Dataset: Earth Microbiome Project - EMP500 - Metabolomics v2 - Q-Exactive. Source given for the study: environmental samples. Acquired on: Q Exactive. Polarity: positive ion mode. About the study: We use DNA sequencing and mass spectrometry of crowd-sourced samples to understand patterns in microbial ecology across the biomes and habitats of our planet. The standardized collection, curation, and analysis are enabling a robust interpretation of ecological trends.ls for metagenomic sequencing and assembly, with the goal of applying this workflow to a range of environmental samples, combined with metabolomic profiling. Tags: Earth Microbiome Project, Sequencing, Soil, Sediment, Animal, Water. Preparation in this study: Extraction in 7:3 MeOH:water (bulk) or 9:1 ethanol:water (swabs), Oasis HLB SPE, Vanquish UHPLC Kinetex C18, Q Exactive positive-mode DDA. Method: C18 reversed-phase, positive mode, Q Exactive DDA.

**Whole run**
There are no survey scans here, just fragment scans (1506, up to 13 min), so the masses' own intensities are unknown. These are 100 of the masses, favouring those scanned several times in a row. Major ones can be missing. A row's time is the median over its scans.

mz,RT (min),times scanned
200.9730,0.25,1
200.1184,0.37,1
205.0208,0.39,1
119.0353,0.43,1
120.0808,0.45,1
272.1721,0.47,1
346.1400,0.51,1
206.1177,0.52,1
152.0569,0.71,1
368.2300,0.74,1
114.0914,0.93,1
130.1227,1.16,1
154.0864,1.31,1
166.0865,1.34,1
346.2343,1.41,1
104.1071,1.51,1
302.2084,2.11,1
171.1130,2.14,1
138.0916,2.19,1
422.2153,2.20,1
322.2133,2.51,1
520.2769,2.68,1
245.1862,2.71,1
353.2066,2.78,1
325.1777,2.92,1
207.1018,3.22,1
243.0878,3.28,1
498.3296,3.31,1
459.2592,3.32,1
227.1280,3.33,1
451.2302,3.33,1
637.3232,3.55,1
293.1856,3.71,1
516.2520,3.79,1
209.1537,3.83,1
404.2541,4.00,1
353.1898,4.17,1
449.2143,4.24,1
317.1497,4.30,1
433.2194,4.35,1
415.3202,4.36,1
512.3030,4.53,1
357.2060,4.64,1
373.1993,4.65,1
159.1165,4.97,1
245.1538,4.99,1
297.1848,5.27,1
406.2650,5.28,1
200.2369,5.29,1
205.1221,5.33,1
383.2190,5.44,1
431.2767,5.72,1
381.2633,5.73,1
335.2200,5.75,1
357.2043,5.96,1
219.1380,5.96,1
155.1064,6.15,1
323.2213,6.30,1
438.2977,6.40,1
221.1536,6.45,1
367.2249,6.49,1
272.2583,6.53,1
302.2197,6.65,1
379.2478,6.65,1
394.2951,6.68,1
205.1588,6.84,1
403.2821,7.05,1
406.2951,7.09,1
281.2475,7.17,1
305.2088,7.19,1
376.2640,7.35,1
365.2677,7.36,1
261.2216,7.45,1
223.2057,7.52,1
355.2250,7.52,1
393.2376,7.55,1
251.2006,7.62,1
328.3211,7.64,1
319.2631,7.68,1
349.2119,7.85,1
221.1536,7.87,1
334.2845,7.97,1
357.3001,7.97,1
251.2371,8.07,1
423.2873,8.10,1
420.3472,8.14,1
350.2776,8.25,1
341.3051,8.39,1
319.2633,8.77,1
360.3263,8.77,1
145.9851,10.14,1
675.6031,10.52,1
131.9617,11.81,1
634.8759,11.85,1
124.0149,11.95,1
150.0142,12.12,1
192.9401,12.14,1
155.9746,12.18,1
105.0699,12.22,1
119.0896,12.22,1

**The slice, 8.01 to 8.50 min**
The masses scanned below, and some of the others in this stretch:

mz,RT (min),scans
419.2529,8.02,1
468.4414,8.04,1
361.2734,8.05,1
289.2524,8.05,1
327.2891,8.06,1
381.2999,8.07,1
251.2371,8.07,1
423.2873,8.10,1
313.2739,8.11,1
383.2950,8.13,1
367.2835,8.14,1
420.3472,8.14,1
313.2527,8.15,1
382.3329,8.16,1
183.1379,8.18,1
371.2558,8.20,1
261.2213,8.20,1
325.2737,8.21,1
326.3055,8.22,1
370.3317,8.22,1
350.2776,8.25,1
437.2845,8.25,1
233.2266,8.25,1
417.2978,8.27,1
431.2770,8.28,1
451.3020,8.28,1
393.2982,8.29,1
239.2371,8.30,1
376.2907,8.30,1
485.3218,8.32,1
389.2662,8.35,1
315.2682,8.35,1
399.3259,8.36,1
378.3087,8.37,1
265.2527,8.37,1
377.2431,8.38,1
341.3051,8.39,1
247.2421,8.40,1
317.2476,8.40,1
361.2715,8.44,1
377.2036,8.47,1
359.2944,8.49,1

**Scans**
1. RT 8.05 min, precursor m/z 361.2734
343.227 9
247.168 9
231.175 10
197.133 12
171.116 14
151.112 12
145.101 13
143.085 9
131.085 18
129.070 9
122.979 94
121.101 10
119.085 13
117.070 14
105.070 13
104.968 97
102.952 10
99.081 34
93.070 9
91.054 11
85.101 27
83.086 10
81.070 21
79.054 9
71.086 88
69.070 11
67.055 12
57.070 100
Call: Tentative composition C23H37O3+. This scan alone may not settle the call.
Peak formulas, by exact mass:
57.070: C4H9+
67.055: C5H7+
69.070: C5H9+
71.086: C5H11+
79.054: C6H7+
81.070: C6H9+
83.086: C6H11+
85.101: C6H13+
91.054: C7H7+
93.070: C7H9+
99.081: C6H11O+
105.070: C8H9+
117.070: C9H9+
119.085: C9H11+
129.070: C10H9+
131.085: C10H11+
143.085: C11H11+
145.101: C11H13+
151.112: C10H15O+
171.116: C13H15+
197.133: C15H17+
231.175: C16H23O+
247.168: C16H23O2+

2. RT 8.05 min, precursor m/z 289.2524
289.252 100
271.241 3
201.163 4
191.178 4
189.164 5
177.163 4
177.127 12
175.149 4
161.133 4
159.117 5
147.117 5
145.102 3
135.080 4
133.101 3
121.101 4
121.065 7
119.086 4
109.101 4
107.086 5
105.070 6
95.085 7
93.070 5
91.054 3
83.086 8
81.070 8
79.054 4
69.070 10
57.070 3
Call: The ion is C20H33O+.
Peak formulas, by exact mass:
57.070: C4H9+
69.070: C5H9+
79.054: C6H7+
81.070: C6H9+
83.086: C6H11+
91.054: C7H7+
93.070: C7H9+
95.085: C7H11+
105.070: C8H9+
107.086: C8H11+
109.101: C8H13+
119.086: C9H11+
121.065: C8H9O+
135.080: C9H11O+
145.102: C11H13+
147.117: C11H15+
159.117: C12H15+
161.133: C12H17+
177.127: C12H17O+
177.163: C13H21+
189.164: C14H21+
289.252: C20H33O+ (precursor)

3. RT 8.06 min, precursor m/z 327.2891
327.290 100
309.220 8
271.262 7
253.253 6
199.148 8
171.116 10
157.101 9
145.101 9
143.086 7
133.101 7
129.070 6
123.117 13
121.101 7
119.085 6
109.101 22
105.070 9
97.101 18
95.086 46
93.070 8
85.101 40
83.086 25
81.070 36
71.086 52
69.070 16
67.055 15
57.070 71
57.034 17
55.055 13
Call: The ion is C20H39O3+.
Peak formulas, by exact mass:
55.055: C4H7+
57.034: C3H5O+
57.070: C4H9+
67.055: C5H7+
69.070: C5H9+
71.086: C5H11+
81.070: C6H9+
83.086: C6H11+
85.101: C6H13+
93.070: C7H9+
95.086: C7H11+
97.101: C7H13+
105.070: C8H9+
109.101: C8H13+
119.085: C9H11+
123.117: C9H15+
145.101: C11H13+
253.253: C17H33O+ (C3H6O2 lost)
271.262: C17H35O2+ (C3H4O lost)
327.290: C20H39O3+ (precursor)

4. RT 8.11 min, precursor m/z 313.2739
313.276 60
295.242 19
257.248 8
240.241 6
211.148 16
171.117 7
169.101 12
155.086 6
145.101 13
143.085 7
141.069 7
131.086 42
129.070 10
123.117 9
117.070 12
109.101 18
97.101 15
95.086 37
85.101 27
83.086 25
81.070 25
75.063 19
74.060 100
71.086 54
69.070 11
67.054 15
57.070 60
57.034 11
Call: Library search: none. Formula: undetermined. By mass alone: 123.117 C9H15+, 109.101 C8H13+, 97.101 C7H13+, 95.086 C7H11+, 85.101 C6H13+, 83.086 C6H11+, 81.070 C6H9+, 74.060 C3H8NO+, 71.086 C5H11+, 69.070 C5H9+, 67.054 C5H7+, 57.070 C4H9+, 57.034 C3H5O+.

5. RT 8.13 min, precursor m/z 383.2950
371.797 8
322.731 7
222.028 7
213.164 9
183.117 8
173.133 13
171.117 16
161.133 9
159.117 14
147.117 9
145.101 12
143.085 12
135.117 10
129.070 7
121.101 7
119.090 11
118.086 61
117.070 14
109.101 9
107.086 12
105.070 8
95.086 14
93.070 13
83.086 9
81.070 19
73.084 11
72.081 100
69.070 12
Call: The ion is C26H39O2+. This scan alone may not settle the call.

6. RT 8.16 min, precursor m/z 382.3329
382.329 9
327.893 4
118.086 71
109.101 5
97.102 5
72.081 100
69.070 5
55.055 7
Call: Probably FA 18:1 amide of valine, C23H43NO3, as [M+H]+.
Peak formulas, by exact mass:
55.055: C4H7+
69.070: C5H9+
72.081: C4H10N+
97.102: C7H13+
109.101: C8H13+
118.086: C5H12NO2+
382.329: C23H44NO3+ (precursor)

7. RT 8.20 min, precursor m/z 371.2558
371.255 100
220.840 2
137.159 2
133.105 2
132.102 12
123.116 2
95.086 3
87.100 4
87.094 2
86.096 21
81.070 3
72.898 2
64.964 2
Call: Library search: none. Formula: undetermined. By mass alone: 132.102 C6H14NO2+, 123.116 C9H15+, 95.086 C7H11+, 86.096 C5H12N+, 81.070 C6H9+.

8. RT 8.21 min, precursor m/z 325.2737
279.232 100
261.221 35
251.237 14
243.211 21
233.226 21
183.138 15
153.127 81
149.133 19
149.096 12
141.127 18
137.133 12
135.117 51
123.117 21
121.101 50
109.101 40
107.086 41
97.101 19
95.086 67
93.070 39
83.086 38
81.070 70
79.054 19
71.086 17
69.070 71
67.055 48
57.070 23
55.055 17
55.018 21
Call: C20H37O3+; most likely C20H36O3 as [M+H]+. No structure assigned.
Peak formulas, by exact mass:
55.018: C3H3O+
55.055: C4H7+
57.070: C4H9+
67.055: C5H7+
69.070: C5H9+
71.086: C5H11+
79.054: C6H7+
81.070: C6H9+
83.086: C6H11+
93.070: C7H9+
95.086: C7H11+
97.101: C7H13+
107.086: C8H11+
109.101: C8H13+
123.117: C9H15+
135.117: C10H15+
137.133: C10H17+
141.127: C9H17O+
149.096: C10H13O+
149.133: C11H17+
153.127: C10H17O+
183.138: C11H19O2+
233.226: C17H29+ (C3H8O3 lost)
243.211: C18H27+
251.237: C17H31O+ (C3H6O2 lost)
261.221: C18H29O+
279.232: C18H31O2+ (C2H6O lost)

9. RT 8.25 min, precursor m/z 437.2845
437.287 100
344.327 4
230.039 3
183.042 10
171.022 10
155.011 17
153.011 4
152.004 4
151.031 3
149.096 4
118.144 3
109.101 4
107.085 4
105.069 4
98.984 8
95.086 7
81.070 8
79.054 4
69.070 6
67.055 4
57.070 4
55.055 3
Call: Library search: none. Formula: undetermined. By mass alone: 149.096 C10H13O+, 109.101 C8H13+, 107.085 C8H11+, 105.069 C8H9+, 95.086 C7H11+, 81.070 C6H9+, 79.054 C6H7+, 69.070 C5H9+, 67.055 C5H7+, 57.070 C4H9+, 55.055 C4H7+.

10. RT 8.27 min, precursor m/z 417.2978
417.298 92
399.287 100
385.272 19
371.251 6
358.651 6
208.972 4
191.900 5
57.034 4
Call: Tentative composition C24H42NaO4+. This scan alone may not settle the call.
Peak formulas, by exact mass:
57.034: C3H5O+
385.272: C23H38NaO3+ (CH4O lost)
399.287: C24H40NaO3+ (H2O lost)
417.298: C24H42NaO4+ (precursor)

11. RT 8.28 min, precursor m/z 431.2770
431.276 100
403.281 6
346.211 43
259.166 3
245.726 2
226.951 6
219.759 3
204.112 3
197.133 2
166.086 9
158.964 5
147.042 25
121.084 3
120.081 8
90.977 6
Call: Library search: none. Formula: undetermined. Precursor loses CO to 403.281. By mass alone: 120.081 C8H10N+.

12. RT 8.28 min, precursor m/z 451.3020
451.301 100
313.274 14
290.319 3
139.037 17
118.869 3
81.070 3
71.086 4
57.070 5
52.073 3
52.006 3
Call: C24H44NaO6+; most likely C24H44O6 as [M+Na]+. No structure assigned. This scan alone may not settle the call.
Peak formulas, by exact mass:
57.070: C4H9+
71.086: C5H11+
81.070: C6H9+
139.037: C5H8NaO3+
313.274: C19H37O3+
451.301: C24H44NaO6+ (precursor)
Possible structures for C24H44O6 [M+Na]+ (probability):
Sorbitan monooleate, CCCCCCCCC=CCCCCCCCC(=O)OCC(O)C1OCC(O)C1O (26%)
not listed (74%)

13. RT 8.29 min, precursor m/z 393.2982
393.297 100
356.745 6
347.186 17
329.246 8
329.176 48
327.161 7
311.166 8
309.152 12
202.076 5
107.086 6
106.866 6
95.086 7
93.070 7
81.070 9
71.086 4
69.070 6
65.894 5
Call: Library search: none. Formula: undetermined. By mass alone: 107.086 C8H11+, 95.086 C7H11+, 93.070 C7H9+, 81.070 C6H9+, 71.086 C5H11+, 69.070 C5H9+.

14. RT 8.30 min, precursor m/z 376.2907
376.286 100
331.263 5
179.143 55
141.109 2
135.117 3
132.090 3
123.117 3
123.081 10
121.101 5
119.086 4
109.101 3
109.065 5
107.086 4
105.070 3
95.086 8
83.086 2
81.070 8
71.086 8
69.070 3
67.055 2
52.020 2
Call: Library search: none. Formula: undetermined. By mass alone: 135.117 C10H15+, 123.081 C8H11O+, 119.086 C9H11+, 109.101 C8H13+, 109.065 C7H9O+, 107.086 C8H11+, 105.070 C8H9+, 95.086 C7H11+, 81.070 C6H9+, 71.086 C5H11+.

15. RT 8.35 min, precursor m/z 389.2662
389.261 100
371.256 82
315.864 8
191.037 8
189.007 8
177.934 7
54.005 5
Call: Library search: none. Formula: undetermined. Precursor loses H2O to 371.256.

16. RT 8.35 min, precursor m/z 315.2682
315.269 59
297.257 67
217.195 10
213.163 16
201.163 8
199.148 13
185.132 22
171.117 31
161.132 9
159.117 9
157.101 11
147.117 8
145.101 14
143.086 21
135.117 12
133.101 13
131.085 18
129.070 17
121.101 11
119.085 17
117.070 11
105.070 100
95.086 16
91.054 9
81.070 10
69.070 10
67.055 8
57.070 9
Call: Tentatively the lipid FA 22:4 (C22H36O2, [M+H-H2O]+).
Peak formulas, by exact mass:
57.070: C4H9+
67.055: C5H7+
69.070: C5H9+
81.070: C6H9+
91.054: C7H7+
95.086: C7H11+
105.070: C8H9+
117.070: C9H9+
119.085: C9H11+
129.070: C10H9+
131.085: C10H11+
135.117: C10H15+
143.086: C11H11+
145.101: C11H13+
147.117: C11H15+
157.101: C12H13+
159.117: C12H15+
161.132: C12H17+
171.117: C13H15+
185.132: C14H17+
199.148: C15H19+
201.163: C15H21+
213.163: C16H21+
217.195: C16H25+ (C6H10O lost)
297.257: C22H33+ (H2O lost)
315.269: C22H35O+ (precursor)

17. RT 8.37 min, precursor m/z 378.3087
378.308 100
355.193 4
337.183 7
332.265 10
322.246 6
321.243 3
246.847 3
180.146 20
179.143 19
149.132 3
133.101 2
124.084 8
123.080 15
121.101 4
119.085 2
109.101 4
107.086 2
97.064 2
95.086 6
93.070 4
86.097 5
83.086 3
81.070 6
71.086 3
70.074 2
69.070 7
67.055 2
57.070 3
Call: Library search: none. Formula: undetermined. Precursor loses C4H8 to 322.246. By mass alone: 149.132 C11H17+, 123.080 C8H11O+, 119.085 C9H11+, 109.101 C8H13+, 107.086 C8H11+, 95.086 C7H11+, 93.070 C7H9+, 86.097 C5H12N+, 83.086 C6H11+, 81.070 C6H9+, 71.086 C5H11+, 69.070 C5H9+, 67.055 C5H7+, 57.070 C4H9+.

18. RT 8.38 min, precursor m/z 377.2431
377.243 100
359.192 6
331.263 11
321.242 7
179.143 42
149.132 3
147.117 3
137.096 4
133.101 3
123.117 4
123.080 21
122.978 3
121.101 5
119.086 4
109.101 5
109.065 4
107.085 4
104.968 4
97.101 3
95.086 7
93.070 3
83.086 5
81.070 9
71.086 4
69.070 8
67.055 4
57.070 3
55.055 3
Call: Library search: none. Formula candidates: C21H33N2O4+, score 0.46. By mass alone: 149.132 C11H17+, 147.117 C11H15+, 137.096 C9H13O+, 123.117 C9H15+, 123.080 C8H11O+, 119.086 C9H11+, 109.101 C8H13+, 109.065 C7H9O+, 107.085 C8H11+, 97.101 C7H13+, 95.086 C7H11+, 93.070 C7H9+, 83.086 C6H11+, 81.070 C6H9+, 71.086 C5H11+, 69.070 C5H9+, 67.055 C5H7+, 57.070 C4H9+, 55.055 C4H7+.

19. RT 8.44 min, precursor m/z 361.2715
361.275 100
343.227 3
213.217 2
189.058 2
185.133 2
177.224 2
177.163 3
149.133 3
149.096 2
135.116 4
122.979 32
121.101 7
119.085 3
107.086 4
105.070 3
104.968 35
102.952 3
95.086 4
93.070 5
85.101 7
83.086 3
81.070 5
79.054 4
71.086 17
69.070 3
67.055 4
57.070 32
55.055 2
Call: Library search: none. Formula: undetermined. By mass alone: 149.133 C11H17+, 119.085 C9H11+, 107.086 C8H11+, 105.070 C8H9+, 95.086 C7H11+, 93.070 C7H9+, 85.101 C6H13+, 83.086 C6H11+, 81.070 C6H9+, 79.054 C6H7+, 71.086 C5H11+, 69.070 C5H9+, 67.055 C5H7+, 57.070 C4H9+, 55.055 C4H7+.

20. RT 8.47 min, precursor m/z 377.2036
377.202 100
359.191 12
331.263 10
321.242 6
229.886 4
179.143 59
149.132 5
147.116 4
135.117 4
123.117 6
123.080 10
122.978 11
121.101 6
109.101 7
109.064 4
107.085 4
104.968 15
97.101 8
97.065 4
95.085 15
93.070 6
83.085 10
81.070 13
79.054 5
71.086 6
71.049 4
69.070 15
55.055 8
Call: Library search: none. Formula candidates: C24H26FN2O+, score 0.89; C15H29N4O7+, score 0.10. The first would be C24H25FN2O as [M+H]+. If C24H26FN2O+: fragment formulas: 359.191 C24H24FN2+, 179.143 C12H19O+, 149.132 C11H17+, 147.116 C11H15+, 135.117 C10H15+, 123.117 C9H15+, 123.080 C8H11O+, 109.101 C8H13+, 109.064 C7H9O+, 107.085 C8H11+, 97.101 C7H13+, 97.065 C6H9O+, 95.085 C7H11+, 93.070 C7H9+, 83.085 C6H11+, 81.070 C6H9+, 79.054 C6H7+, 71.086 C5H11+, 71.049 C4H7O+, 69.070 C5H9+, 55.055 C4H7+.

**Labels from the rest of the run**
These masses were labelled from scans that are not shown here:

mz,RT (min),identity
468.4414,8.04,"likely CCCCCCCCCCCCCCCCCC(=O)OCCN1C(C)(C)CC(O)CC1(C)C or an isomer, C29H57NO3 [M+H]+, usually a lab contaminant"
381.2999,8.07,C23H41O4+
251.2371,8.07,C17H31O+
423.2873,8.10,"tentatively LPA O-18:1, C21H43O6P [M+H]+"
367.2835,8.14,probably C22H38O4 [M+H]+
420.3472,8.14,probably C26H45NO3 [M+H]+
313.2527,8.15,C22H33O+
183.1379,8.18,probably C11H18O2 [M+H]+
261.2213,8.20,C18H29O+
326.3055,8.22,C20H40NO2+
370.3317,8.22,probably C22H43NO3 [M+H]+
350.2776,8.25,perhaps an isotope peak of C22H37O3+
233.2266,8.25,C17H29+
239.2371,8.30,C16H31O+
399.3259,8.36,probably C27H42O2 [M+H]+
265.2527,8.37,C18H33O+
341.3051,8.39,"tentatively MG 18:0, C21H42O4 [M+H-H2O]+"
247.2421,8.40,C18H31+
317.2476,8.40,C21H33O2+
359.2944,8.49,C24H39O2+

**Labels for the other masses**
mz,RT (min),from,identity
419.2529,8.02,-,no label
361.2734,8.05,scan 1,tentatively C23H37O3+
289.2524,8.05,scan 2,C20H33O+
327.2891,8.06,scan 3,C20H39O3+
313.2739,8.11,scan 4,no label
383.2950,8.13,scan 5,probably C26H39O2+
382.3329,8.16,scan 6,"likely FA 18:1 amide of valine, C23H43NO3 [M+H]+"
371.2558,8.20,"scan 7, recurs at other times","no label (perhaps background, or a peak's tail)"
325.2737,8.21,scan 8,probably C20H36O3 [M+H]+
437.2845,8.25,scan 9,no label
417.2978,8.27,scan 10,tentatively C24H42NaO4+
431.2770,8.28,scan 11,no label
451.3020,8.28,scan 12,probably C24H44O6 [M+Na]+
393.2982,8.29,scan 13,no label
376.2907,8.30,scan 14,no label
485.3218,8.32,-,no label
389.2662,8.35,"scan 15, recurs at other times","no label (perhaps background, or a peak's tail)"
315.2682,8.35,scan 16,"tentatively FA 22:4, C22H36O2 [M+H-H2O]+"
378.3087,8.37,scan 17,no label
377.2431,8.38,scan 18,no label
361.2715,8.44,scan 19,no label
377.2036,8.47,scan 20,no label